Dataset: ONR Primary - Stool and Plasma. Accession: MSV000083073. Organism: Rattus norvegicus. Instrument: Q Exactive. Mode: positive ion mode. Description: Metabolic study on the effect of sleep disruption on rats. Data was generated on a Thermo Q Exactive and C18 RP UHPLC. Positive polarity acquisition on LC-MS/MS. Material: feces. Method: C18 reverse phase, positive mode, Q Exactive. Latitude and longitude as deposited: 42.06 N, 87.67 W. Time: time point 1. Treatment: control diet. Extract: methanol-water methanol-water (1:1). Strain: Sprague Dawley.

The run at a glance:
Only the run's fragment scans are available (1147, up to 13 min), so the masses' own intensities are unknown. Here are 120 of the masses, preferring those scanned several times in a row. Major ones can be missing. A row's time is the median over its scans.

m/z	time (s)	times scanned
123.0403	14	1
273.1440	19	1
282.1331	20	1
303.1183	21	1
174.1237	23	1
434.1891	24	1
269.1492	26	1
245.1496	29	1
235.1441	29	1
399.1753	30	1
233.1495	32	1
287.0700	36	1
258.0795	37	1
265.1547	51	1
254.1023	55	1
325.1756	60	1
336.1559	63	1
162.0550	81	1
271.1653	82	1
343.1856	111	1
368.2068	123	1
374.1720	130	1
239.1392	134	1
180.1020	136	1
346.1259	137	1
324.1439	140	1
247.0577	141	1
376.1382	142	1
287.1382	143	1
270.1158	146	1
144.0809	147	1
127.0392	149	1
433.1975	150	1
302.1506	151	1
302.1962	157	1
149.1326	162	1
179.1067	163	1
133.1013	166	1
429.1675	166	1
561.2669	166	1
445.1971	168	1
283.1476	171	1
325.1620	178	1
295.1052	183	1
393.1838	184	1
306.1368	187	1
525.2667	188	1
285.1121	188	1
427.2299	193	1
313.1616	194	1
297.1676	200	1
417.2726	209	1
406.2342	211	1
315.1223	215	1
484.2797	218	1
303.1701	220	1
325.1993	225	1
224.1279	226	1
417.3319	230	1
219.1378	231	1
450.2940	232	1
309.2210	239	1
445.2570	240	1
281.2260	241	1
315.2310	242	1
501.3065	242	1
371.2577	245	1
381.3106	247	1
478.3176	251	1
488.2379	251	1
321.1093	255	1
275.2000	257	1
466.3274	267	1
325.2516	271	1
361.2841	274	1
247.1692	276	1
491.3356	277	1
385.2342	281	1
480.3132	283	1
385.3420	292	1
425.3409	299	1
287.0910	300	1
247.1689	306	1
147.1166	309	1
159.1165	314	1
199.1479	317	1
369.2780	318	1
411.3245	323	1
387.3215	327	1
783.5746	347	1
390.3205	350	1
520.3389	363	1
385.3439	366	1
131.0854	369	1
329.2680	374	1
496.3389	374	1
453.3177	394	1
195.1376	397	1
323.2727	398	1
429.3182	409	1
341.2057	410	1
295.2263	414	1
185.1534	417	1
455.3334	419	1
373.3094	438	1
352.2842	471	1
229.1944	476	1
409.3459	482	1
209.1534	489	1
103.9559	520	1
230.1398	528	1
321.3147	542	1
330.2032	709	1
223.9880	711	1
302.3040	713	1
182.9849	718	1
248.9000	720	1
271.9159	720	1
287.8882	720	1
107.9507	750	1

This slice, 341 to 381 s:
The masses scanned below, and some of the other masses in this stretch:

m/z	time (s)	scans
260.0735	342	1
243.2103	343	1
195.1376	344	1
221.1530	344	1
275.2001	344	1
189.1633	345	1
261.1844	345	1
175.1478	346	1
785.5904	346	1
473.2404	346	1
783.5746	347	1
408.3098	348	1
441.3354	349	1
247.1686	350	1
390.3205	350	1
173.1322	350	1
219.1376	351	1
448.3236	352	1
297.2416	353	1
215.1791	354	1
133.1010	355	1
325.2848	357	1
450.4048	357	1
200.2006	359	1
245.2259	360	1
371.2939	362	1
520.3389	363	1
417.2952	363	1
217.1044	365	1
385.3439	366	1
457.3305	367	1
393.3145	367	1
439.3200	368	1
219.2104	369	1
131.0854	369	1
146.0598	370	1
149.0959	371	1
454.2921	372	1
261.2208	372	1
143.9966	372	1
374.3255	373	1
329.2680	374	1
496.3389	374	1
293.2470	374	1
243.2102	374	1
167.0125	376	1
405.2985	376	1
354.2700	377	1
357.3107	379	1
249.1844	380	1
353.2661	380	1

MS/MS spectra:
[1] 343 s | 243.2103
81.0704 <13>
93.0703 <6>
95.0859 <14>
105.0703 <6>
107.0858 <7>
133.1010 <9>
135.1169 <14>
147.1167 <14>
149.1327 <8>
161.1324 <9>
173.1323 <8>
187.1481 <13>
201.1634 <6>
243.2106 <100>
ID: Ion formula C18H27+; adduct and structure open. (p = 1.00).
Peak formulas, by exact mass: 81.0704 C6H9+ | 93.0703 C7H9+ | 95.0859 C7H11+ | 105.0703 C8H9+ | 107.0858 C8H11+ | 133.1010 C10H13+ | 135.1169 C10H15+ | 147.1167 C11H15+ (loss of C7H12) | 149.1327 C11H17+ (loss of C7H10) | 161.1324 C12H17+ (loss of C6H10) | 173.1323 C13H17+ (loss of C5H10) | 187.1481 C14H19+ (loss of C4H8) | 201.1634 C15H21+ (loss of C3H6) | 243.2106 C18H27+ (precursor)

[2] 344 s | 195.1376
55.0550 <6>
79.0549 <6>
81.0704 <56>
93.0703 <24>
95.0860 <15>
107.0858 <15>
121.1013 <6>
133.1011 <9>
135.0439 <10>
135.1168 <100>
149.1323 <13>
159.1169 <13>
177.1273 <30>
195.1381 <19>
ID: C12H19O2+; most likely C12H18O2 as [M+H]+. No structure assigned. (p = 0.95). Likely class: Lactones.
Peak formulas, by exact mass: 55.0550 C4H7+ | 79.0549 C6H7+ | 81.0704 C6H9+ | 93.0703 C7H9+ | 95.0860 C7H11+ | 107.0858 C8H11+ (loss of C4H8O2) | 121.1013 C9H13+ (loss of C3H6O2) | 133.1011 C10H13+ (loss of C2H6O2) | 135.1168 C10H15+ (loss of C2H4O2) | 149.1323 C11H17+ (loss of CH2O2) | 159.1169 C12H15+ (loss of 2 H2O) | 177.1273 C12H17O+ (loss of H2O) | 195.1381 C12H19O2+ (precursor)

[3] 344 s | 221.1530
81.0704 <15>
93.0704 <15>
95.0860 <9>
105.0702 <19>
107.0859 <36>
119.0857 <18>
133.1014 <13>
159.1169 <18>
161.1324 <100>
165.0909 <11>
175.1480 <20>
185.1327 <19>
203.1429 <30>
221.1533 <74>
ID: C14H21O2+; most likely C14H20O2 as [M+H]+. No structure assigned. (p = 0.86).
Peak formulas, by exact mass: 81.0704 C6H9+ | 93.0704 C7H9+ | 95.0860 C7H11+ | 105.0702 C8H9+ | 107.0859 C8H11+ | 119.0857 C9H11+ | 133.1014 C10H13+ (loss of C4H8O2) | 159.1169 C12H15+ (loss of C2H6O2) | 161.1324 C12H17+ (loss of C2H4O2) | 165.0909 C10H13O2+ (loss of C4H8) | 175.1480 C13H19+ (loss of CH2O2) | 185.1327 C14H17+ (loss of 2 H2O) | 203.1429 C14H19O+ (loss of H2O) | 221.1533 C14H21O2+ (precursor)

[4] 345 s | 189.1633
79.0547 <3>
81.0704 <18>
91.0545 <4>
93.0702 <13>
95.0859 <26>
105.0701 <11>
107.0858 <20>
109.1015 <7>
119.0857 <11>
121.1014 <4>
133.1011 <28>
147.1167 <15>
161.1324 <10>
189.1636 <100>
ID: Ion formula C14H21+; adduct and structure open. (p = 1.00).
Peak formulas, by exact mass: 79.0547 C6H7+ | 81.0704 C6H9+ | 91.0545 C7H7+ (loss of C7H14) | 93.0702 C7H9+ (loss of C7H12) | 95.0859 C7H11+ (loss of C7H10) | 105.0701 C8H9+ (loss of C6H12) | 107.0858 C8H11+ (loss of C6H10) | 109.1015 C8H13+ (loss of C6H8) | 119.0857 C9H11+ (loss of C5H10) | 121.1014 C9H13+ (loss of C5H8) | 133.1011 C10H13+ (loss of C4H8) | 147.1167 C11H15+ (loss of C3H6) | 161.1324 C12H17+ (loss of C2H4) | 189.1636 C14H21+ (precursor)

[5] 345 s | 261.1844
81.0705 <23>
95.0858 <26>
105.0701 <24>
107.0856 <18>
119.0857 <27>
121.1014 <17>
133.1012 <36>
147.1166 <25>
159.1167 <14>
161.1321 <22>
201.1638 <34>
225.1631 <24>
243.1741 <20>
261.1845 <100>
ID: Ion formula C17H25O2+; adduct and structure open. Possibly formed in the source. (p = 1.00).
Peak formulas, by exact mass: 81.0705 C6H9+ | 95.0858 C7H11+ | 105.0701 C8H9+ | 107.0856 C8H11+ | 119.0857 C9H11+ | 121.1014 C9H13+ | 133.1012 C10H13+ | 147.1166 C11H15+ | 159.1167 C12H15+ | 161.1321 C12H17+ | 201.1638 C15H21+ (loss of C2H4O2) | 225.1631 C17H21+ (loss of 2 H2O) | 243.1741 C17H23O+ (loss of H2O) | 261.1845 C17H25O2+ (precursor)

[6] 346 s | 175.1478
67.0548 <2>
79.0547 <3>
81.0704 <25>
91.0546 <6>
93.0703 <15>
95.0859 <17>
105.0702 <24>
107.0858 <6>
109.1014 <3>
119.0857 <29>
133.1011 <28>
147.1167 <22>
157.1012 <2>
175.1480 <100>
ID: Ion formula C13H19+; adduct and structure open. (p = 1.00).
Peak formulas, by exact mass: 67.0548 C5H7+ | 79.0547 C6H7+ (loss of C7H12) | 81.0704 C6H9+ (loss of C7H10) | 91.0546 C7H7+ (loss of C6H12) | 93.0703 C7H9+ (loss of C6H10) | 95.0859 C7H11+ (loss of C6H8) | 105.0702 C8H9+ (loss of C5H10) | 107.0858 C8H11+ (loss of C5H8) | 109.1014 C8H13+ (loss of C5H6) | 119.0857 C9H11+ (loss of C4H8) | 133.1011 C10H13+ (loss of C3H6) | 147.1167 C11H15+ (loss of C2H4) | 175.1480 C13H19+ (precursor)

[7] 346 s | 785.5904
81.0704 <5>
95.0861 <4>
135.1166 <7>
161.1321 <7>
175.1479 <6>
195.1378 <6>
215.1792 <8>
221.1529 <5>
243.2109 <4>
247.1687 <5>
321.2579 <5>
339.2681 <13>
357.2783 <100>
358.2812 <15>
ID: Ion formula C48H81O8+; adduct and structure open. (p = 1.00). Likely class: Steroids and steroid derivatives.
Peak formulas, by exact mass: 81.0704 C6H9+ | 95.0861 C7H11+ | 135.1166 C10H15+ | 161.1321 C12H17+ | 175.1479 C13H19+ | 195.1378 C12H19O2+ | 215.1792 C16H23+ | 243.2109 C18H27+ | 247.1687 C16H23O2+ | 321.2579 C24H33+ | 339.2681 C24H35O+ | 357.2783 C24H37O2+

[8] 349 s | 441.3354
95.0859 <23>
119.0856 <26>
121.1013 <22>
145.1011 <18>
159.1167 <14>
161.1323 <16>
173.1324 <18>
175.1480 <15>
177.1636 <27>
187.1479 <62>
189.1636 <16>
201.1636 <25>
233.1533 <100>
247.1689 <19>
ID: Ion formula C29H45O3+; adduct and structure open. (p = 1.00). Likely class: Prenol lipids.
Peak formulas, by exact mass: 95.0859 C7H11+ | 119.0856 C9H11+ | 121.1013 C9H13+ | 145.1011 C11H13+ | 159.1167 C12H15+ | 161.1323 C12H17+ | 173.1324 C13H17+ | 175.1480 C13H19+ | 177.1636 C13H21+ | 187.1479 C14H19+ | 189.1636 C14H21+ | 201.1636 C15H21+ | 233.1533 C15H21O2+ | 247.1689 C16H23O2+

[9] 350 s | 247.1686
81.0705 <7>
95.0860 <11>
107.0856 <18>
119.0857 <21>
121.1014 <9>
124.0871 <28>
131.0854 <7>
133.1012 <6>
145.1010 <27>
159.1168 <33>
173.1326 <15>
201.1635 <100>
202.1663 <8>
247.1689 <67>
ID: Ion formula C16H23O2+; adduct and structure open. Possibly formed in the source. (p = 1.00).
Peak formulas, by exact mass: 81.0705 C6H9+ | 95.0860 C7H11+ | 107.0856 C8H11+ | 119.0857 C9H11+ | 121.1014 C9H13+ | 131.0854 C10H11+ | 133.1012 C10H13+ | 145.1010 C11H13+ | 159.1168 C12H15+ (loss of C4H8O2) | 173.1326 C13H17+ (loss of C3H6O2) | 201.1635 C15H21+ (loss of CH2O2) | 247.1689 C16H23O2+ (precursor)

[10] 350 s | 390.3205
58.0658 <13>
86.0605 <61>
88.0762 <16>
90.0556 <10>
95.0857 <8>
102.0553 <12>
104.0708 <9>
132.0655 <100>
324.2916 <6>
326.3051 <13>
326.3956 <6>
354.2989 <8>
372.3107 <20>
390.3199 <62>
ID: C21H44NO5+; most likely C21H43NO5 as [M+H]+. No structure assigned. (p = 0.95).
Possible structures for C21H43NO5 [M+H]+ (probability): CCCCCCCCCCCCCCC(O)C(O)C(CO)NC(C)C(=O)O (in silico) 18% | other 82%
Peak formulas, by exact mass: 58.0658 C3H8N+ | 86.0605 C4H8NO+ | 88.0762 C4H10NO+ | 90.0556 C3H8NO2+ | 95.0857 C7H11+ | 102.0553 C4H8NO2+ | 104.0708 C4H10NO2+ | 132.0655 C5H10NO3+ | 326.3051 C20H40NO2+ (loss of CH2O2 + H2O) | 372.3107 C21H42NO4+ (loss of H2O) | 390.3199 C21H44NO5+ (precursor)

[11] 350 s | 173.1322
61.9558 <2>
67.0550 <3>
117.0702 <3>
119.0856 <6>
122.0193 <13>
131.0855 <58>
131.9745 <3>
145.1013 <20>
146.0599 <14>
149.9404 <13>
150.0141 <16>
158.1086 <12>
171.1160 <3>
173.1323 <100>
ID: Ion formula C13H17+; adduct and structure open. (p = 1.00).
Possible structures (probability): 1,4,4-trimethyl-2,3-dihydronaphthalen-1-ol, CC1(C)CCC(C)(O)c2ccccc21 as [M+H-H2O]+ 9% | 1,1,6-Trimethyl-1,2-dihydronaphthalene, Cc1ccc2c(c1)C=CCC2(C)C as [M+H]+ 6% | 2-(5,6,7,8-tetrahydronaphthalen-2-yl)propan-2-ol, CC(C)(O)c1ccc2c(c1)CCCC2 as [M+H-H2O]+ 5% | other 80%
Peak formulas, by exact mass: 67.0550 C5H7+ | 117.0702 C9H9+ (loss of C4H8) | 119.0856 C9H11+ (loss of C4H6) | 131.0855 C10H11+ (loss of C3H6) | 145.1013 C11H13+ (loss of C2H4) | 158.1086 C12H14+• | 173.1323 C13H17+ (precursor)

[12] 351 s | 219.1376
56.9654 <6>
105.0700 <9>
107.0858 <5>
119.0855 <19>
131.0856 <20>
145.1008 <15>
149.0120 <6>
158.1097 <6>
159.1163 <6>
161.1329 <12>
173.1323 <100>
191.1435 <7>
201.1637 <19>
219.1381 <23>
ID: Ion formula C14H19O2+; adduct and structure open. (p = 1.00).
Peak formulas, by exact mass: 105.0700 C8H9+ | 107.0858 C8H11+ | 119.0855 C9H11+ | 131.0856 C10H11+ (loss of C4H8O2) | 145.1008 C11H13+ (loss of C3H6O2) | 159.1163 C12H15+ (loss of C2H4O2) | 161.1329 C12H17+ (loss of C2H2O2) | 173.1323 C13H17+ (loss of CH2O2) | 191.1435 C13H19O+ (loss of CO) | 219.1381 C14H19O2+ (precursor)

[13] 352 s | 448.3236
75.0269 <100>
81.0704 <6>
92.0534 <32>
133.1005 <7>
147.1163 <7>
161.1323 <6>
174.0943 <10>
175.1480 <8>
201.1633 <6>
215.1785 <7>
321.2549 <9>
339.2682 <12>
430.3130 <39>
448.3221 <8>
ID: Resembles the [M+H-H2O]+ spectrum of Met-CDCA (CSCCC(NC(=O)CCC(C)C1CCC2C3C(O)CC4CC(O)CCC4(C)C3CCC12C)C(=O)O, m/z 506.3299); the precursor differs by -C2H2O2. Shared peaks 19, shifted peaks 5. That gives C27H46NO2S+. Treat the relationship as a lead only.
Peak formulas, by exact mass: 75.0269 C3H7S+ | 81.0704 C6H9+ | 92.0534 C3H10NS+ | 133.1005 C10H13+ | 147.1163 C11H15+ | 161.1323 C12H17+ | 174.0943 C8H16NOS+ | 175.1480 C13H19+ | 201.1633 C15H21+ | 339.2682 C24H35O+ | 430.3130 C27H44NOS+ (loss of H2O) | 448.3221 C27H46NO2S+ (precursor)

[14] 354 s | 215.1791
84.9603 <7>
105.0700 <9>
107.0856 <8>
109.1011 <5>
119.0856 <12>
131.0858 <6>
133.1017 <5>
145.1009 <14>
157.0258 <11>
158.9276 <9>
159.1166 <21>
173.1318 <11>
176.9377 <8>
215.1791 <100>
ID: Ion formula C16H23+; adduct and structure open. (p = 1.00).
Peak formulas, by exact mass: 105.0700 C8H9+ | 107.0856 C8H11+ | 109.1011 C8H13+ | 119.0856 C9H11+ (loss of C7H12) | 131.0858 C10H11+ (loss of C6H12) | 133.1017 C10H13+ (loss of C6H10) | 145.1009 C11H13+ (loss of C5H10) | 159.1166 C12H15+ (loss of C4H8) | 173.1318 C13H17+ (loss of C3H6) | 215.1791 C16H23+ (precursor)

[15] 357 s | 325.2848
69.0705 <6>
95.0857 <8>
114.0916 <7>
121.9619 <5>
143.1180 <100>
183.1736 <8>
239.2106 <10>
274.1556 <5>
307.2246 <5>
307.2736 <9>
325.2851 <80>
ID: Ion formula C19H37N2O2+; adduct and structure open. (p = 0.95).
Peak formulas, by exact mass: 69.0705 C5H9+ | 95.0857 C7H11+ | 114.0916 C6H12NO+ | 143.1180 C7H15N2O+ | 183.1736 C12H23O+ | 325.2851 C19H37N2O2+ (precursor)

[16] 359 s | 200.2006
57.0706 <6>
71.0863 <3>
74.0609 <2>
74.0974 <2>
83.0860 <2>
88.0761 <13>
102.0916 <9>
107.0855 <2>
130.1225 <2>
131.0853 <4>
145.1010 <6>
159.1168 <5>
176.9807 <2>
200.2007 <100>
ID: C12H26NO+; most likely C12H25NO as [M+H]+. No structure assigned. (p = 0.95). Likely class: Fatty Acyls.
Possible structures for C12H25NO [M+H]+ (probability): Dodecanamide, CCCCCCCCCCCC(N)=O 38% | N,N-Dimethyldecanamide, CCCCCCCCCC(=O)N(C)C 6% | other 56%
Peak formulas, by exact mass: 57.0706 C4H9+ | 71.0863 C5H11+ | 74.0609 C3H8NO+ | 74.0974 C4H12N+ | 83.0860 C6H11+ | 88.0761 C4H10NO+ | 102.0916 C5H12NO+ (loss of C7H14) | 107.0855 C8H11+ | 130.1225 C7H16NO+ (loss of C5H10) | 200.2007 C12H26NO+ (precursor)

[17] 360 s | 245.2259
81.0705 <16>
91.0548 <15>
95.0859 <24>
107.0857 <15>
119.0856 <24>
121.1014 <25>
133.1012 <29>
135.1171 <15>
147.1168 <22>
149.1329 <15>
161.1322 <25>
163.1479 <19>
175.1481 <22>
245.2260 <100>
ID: Ion formula C18H29+; adduct and structure open. (p = 1.00).
Peak formulas, by exact mass: 81.0705 C6H9+ | 91.0548 C7H7+ | 95.0859 C7H11+ | 107.0857 C8H11+ | 119.0856 C9H11+ | 121.1014 C9H13+ | 133.1012 C10H13+ | 135.1171 C10H15+ | 147.1168 C11H15+ (loss of C7H14) | 149.1329 C11H17+ (loss of C7H12) | 161.1322 C12H17+ (loss of C6H12) | 163.1479 C12H19+ (loss of C6H10) | 175.1481 C13H19+ (loss of C5H10) | 245.2260 C18H29+ (precursor)

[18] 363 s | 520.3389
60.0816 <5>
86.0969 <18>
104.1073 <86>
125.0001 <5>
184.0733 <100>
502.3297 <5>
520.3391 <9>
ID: Level 3: LPC 18:2 | C26H50NO7P | [M+H]+. Double-bond position and branching are not determined.
Peak formulas, by exact mass: 60.0816 C3H10N+ | 86.0969 C5H12N+ | 104.1073 C5H14NO+ | 125.0001 C2H6O4P+ | 184.0733 C5H15NO4P+ | 502.3297 C26H49NO6P+ (loss of H2O) | 520.3391 C26H51NO7P+ (precursor)

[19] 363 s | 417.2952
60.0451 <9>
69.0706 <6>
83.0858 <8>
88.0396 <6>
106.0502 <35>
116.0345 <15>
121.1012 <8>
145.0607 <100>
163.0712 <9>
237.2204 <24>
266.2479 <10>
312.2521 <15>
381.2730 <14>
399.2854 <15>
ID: C21H41N2O6+; most likely C21H40N2O6 as [M+H]+. No structure assigned. (p = 0.97). Likely class: Carboxylic acids and derivatives.
Possible structures for C21H40N2O6 [M+H]+ (probability): CCCCCCCCCCCCCC(O)CC(=O)NCC(=O)NC(CO)C(=O)O (in silico) 15% | CC(C)CCCCCCCCCCC(O)CC(=O)NCC(=O)NC(CO)C(=O)O (in silico) 6% | other 79%
Peak formulas, by exact mass: 60.0451 C2H6NO+ | 69.0706 C5H9+ | 83.0858 C6H11+ | 88.0396 C3H6NO2+ | 106.0502 C3H8NO3+ | 116.0345 C4H6NO3+ | 121.1012 C9H13+ | 145.0607 C5H9N2O3+ | 163.0712 C5H11N2O4+ | 266.2479 C17H32NO+ | 399.2854 C21H39N2O5+ (loss of H2O)

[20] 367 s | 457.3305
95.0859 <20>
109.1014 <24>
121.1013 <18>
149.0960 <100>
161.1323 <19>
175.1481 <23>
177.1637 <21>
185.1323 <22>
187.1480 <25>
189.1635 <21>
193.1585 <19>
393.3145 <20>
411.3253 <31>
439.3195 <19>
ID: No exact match. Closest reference: Betulonic acid, C=C(C)C1CCC2(C(=O)O)CCC3(C)C(CCC4C5(C)CCC(=O)C(C)(C)C5CCC43C)C12 ([M+H]+ 455.3520), shifted by +1.9793 (+O -CH2). 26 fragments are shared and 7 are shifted. Likely C29H44O4, observed as [M+H]+. The scaffold is a hypothesis.
Peak formulas, by exact mass: 95.0859 C7H11+ | 109.1014 C8H13+ | 121.1013 C9H13+ | 149.0960 C10H13O+ | 161.1323 C12H17+ | 175.1481 C13H19+ | 177.1637 C13H21+ | 185.1323 C14H17+ | 187.1480 C14H19+ | 189.1635 C14H21+ | 193.1585 C13H21O+ | 393.3145 C28H41O+ (loss of CH2O2 + H2O) | 411.3253 C28H43O2+ (loss of CH2O2)

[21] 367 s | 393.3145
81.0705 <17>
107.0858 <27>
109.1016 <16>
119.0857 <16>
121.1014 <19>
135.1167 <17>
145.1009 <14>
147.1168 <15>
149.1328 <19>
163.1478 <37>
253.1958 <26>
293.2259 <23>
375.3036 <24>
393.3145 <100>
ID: Ion formula C28H41O+; adduct and structure open. (p = 0.90).
Peak formulas, by exact mass: 81.0705 C6H9+ | 107.0858 C8H11+ | 109.1016 C8H13+ | 119.0857 C9H11+ | 121.1014 C9H13+ | 135.1167 C10H15+ | 145.1009 C11H13+ | 147.1168 C11H15+ | 149.1328 C11H17+ | 163.1478 C12H19+ | 253.1958 C19H25+ | 293.2259 C22H29+ | 393.3145 C28H41O+ (precursor)

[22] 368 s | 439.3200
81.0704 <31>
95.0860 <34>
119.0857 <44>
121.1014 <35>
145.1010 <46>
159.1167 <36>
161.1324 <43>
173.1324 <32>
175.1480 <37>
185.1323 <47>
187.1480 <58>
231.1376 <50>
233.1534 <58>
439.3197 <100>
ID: Comes out with scan 20, and together they fit one molecule, C29H44O4, as [M+H]+ there and [M+H-H2O]+ here. So this ion is probably C29H43O3+.
Peak formulas, by exact mass: 81.0704 C6H9+ | 95.0860 C7H11+ | 119.0857 C9H11+ | 121.1014 C9H13+ | 145.1010 C11H13+ | 159.1167 C12H15+ | 161.1324 C12H17+ | 173.1324 C13H17+ | 175.1480 C13H19+ | 185.1323 C14H17+ | 187.1480 C14H19+ | 231.1376 C15H19O2+ | 233.1534 C15H21O2+ | 439.3197 C29H43O3+ (precursor)

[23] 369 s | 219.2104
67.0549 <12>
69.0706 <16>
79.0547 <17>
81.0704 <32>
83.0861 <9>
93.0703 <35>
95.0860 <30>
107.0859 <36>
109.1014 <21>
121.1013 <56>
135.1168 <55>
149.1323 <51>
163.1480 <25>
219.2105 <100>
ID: Ion formula C16H27+; adduct and structure open. (p = 1.00).
Peak formulas, by exact mass: 67.0549 C5H7+ | 69.0706 C5H9+ | 79.0547 C6H7+ | 81.0704 C6H9+ | 83.0861 C6H11+ | 93.0703 C7H9+ | 95.0860 C7H11+ | 107.0859 C8H11+ | 109.1014 C8H13+ | 121.1013 C9H13+ (loss of C7H14) | 135.1168 C10H15+ (loss of C6H12) | 149.1323 C11H17+ (loss of C5H10) | 163.1480 C12H19+ (loss of C4H8) | 219.2105 C16H27+ (precursor)

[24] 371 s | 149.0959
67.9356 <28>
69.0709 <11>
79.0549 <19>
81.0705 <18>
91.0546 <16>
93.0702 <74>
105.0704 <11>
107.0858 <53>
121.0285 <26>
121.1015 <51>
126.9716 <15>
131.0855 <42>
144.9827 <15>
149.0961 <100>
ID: Ion formula C10H13O+; adduct and structure open. (p = 1.00).
Peak formulas, by exact mass: 69.0709 C5H9+ (loss of C5H4O) | 79.0549 C6H7+ (loss of C4H6O) | 81.0705 C6H9+ (loss of C4H4O) | 91.0546 C7H7+ (loss of C3H6O) | 93.0702 C7H9+ (loss of C3H4O) | 105.0704 C8H9+ (loss of C2H4O) | 107.0858 C8H11+ (loss of C2H2O) | 121.1015 C9H13+ (loss of CO) | 131.0855 C10H11+ (loss of H2O) | 149.0961 C10H13O+ (precursor)

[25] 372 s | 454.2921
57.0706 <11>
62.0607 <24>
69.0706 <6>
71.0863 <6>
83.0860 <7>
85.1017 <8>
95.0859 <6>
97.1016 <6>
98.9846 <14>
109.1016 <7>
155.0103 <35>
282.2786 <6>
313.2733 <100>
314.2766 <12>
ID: Lipid: LPE 16:0 (C21H44NO7P, [M+H]+).
Peak formulas, by exact mass: 57.0706 C4H9+ | 62.0607 C2H8NO+ | 69.0706 C5H9+ | 71.0863 C5H11+ | 83.0860 C6H11+ | 85.1017 C6H13+ | 95.0859 C7H11+ | 97.1016 C7H13+ | 98.9846 H4O4P+ | 109.1016 C8H13+ | 155.0103 C3H8O5P+ | 282.2786 C18H36NO+ | 313.2733 C19H37O3+

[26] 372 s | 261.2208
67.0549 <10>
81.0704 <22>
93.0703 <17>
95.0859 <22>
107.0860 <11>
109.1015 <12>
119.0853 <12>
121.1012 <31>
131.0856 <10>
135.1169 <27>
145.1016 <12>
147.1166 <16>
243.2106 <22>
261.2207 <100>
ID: Ion formula C18H29O+; adduct and structure open. (p = 1.00).
Peak formulas, by exact mass: 67.0549 C5H7+ | 81.0704 C6H9+ | 93.0703 C7H9+ | 95.0859 C7H11+ | 107.0860 C8H11+ | 109.1015 C8H13+ | 119.0853 C9H11+ | 121.1012 C9H13+ | 131.0856 C10H11+ | 135.1169 C10H15+ | 145.1016 C11H13+ | 147.1166 C11H15+ | 243.2106 C18H27+ (loss of H2O) | 261.2207 C18H29O+ (precursor)

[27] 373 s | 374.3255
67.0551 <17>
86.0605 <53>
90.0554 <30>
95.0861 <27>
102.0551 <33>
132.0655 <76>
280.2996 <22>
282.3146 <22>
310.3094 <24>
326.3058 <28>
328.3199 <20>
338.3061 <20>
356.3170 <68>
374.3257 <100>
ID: C21H44NO4+; most likely C21H43NO4 as [M+H]+. No structure assigned. (p = 0.99). Likely class: Carboxylic acids and derivatives.
Possible structures for C21H43NO4 [M+H]+ (probability): CCCCCCCCCCCCCCCC(O)C(CO)NC(C)C(=O)O (in silico) 20% | other 80%
Peak formulas, by exact mass: 67.0551 C5H7+ | 86.0605 C4H8NO+ | 90.0554 C3H8NO2+ | 95.0861 C7H11+ | 102.0551 C4H8NO2+ | 132.0655 C5H10NO3+ | 280.2996 C19H38N+ (loss of C2H6O4) | 326.3058 C20H40NO2+ (loss of CH4O2) | 338.3061 C21H40NO2+ (loss of 2 H2O) | 356.3170 C21H42NO3+ (loss of H2O) | 374.3257 C21H44NO4+ (precursor)

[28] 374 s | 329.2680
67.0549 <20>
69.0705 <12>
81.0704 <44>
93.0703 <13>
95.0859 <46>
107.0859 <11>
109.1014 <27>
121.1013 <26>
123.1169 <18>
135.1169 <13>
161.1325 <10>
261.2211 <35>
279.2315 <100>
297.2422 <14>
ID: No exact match. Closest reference: FA 18:1;O methyl ester ([M+H-H2O]+ 295.2632), shifted by +34.0055 (+H2O2). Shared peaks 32, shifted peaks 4. Ion formula C19H37O4+. Likely change: two hydroxyls across a double bond. The scaffold is a hypothesis.
Peak formulas, by exact mass: 67.0549 C5H7+ | 69.0705 C5H9+ | 81.0704 C6H9+ | 93.0703 C7H9+ | 95.0859 C7H11+ | 107.0859 C8H11+ | 109.1014 C8H13+ | 121.1013 C9H13+ | 123.1169 C9H15+ | 135.1169 C10H15+ | 161.1325 C12H17+ | 279.2315 C18H31O2+ | 297.2422 C18H33O3+ (loss of CH4O)

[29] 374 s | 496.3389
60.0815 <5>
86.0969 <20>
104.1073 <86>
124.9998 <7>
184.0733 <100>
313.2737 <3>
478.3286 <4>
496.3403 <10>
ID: Level 3: LPC 16:0 | C24H50NO7P | [M+H]+.
Peak formulas, by exact mass: 60.0815 C3H10N+ | 86.0969 C5H12N+ | 104.1073 C5H14NO+ | 124.9998 C2H6O4P+ | 184.0733 C5H15NO4P+ | 478.3286 C24H49NO6P+ (loss of H2O) | 496.3403 C24H51NO7P+ (precursor)

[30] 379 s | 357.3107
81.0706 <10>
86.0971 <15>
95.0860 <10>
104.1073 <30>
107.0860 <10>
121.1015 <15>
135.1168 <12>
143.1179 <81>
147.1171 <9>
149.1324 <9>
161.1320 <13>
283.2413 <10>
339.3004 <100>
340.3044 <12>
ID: C20H41N2O3+; most likely C20H40N2O3 as [M+H]+. No structure assigned. (p = 0.79).
Peak formulas, by exact mass: 81.0706 C6H9+ | 86.0971 C5H12N+ | 95.0860 C7H11+ | 104.1073 C5H14NO+ | 107.0860 C8H11+ | 121.1015 C9H13+ | 135.1168 C10H15+ | 143.1179 C7H15N2O+ | 147.1171 C11H15+ | 149.1324 C11H17+ | 161.1320 C12H17+ | 339.3004 C20H39N2O2+ (loss of H2O)

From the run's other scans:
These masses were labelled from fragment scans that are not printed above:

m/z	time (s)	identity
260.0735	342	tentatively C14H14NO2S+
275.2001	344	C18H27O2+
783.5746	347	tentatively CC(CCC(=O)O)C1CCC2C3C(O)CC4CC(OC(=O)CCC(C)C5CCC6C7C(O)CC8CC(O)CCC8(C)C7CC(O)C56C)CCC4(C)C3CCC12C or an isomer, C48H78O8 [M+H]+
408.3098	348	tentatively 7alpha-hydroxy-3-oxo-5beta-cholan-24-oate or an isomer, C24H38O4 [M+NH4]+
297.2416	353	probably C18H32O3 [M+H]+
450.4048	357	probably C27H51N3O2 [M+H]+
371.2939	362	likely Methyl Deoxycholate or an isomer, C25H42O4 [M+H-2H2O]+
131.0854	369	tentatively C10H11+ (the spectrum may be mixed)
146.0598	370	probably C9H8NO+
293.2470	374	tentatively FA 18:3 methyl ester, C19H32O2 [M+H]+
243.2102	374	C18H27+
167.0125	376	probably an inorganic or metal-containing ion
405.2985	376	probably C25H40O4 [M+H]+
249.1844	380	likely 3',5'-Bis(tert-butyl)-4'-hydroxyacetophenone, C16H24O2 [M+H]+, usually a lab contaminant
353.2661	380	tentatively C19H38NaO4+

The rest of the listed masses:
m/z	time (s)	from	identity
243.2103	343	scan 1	C18H27+
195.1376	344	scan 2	probably C12H18O2 [M+H]+
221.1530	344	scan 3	probably C14H20O2 [M+H]+
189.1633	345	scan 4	C14H21+
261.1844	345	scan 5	C17H25O2+
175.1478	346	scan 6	C13H19+
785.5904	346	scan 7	C48H81O8+
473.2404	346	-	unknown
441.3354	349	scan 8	C29H45O3+
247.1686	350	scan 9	C16H23O2+
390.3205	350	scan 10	probably C21H43NO5 [M+H]+
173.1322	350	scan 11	C13H17+
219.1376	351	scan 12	C14H19O2+
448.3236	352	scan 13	C27H46NO2S+
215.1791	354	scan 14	C16H23+
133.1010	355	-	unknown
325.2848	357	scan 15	C19H37N2O2+
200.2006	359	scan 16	probably C12H25NO [M+H]+
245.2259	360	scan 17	C18H29+
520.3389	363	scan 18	LPC 18:2, C26H50NO7P [M+H]+
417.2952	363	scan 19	probably C21H40N2O6 [M+H]+
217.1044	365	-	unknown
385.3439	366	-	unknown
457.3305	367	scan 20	probably C29H44O4 [M+H]+
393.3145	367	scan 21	C28H41O+
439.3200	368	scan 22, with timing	probably [M+H-H2O]+ of the molecule that gives 457.3305 (C29H44O4)
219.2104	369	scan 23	C16H27+
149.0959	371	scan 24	C10H13O+
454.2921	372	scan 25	LPE 16:0, C21H44NO7P [M+H]+
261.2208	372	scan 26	C18H29O+
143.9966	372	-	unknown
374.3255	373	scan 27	probably C21H43NO4 [M+H]+
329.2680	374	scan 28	C19H37O4+
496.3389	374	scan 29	LPC 16:0, C24H50NO7P [M+H]+
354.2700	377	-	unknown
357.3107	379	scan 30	probably C20H40N2O3 [M+H]+

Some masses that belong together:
- At 367 s, 2 masses probably come from one molecule, C29H44O4: 457.3305 [M+H]+ and 439.3200 [M+H-H2O]+.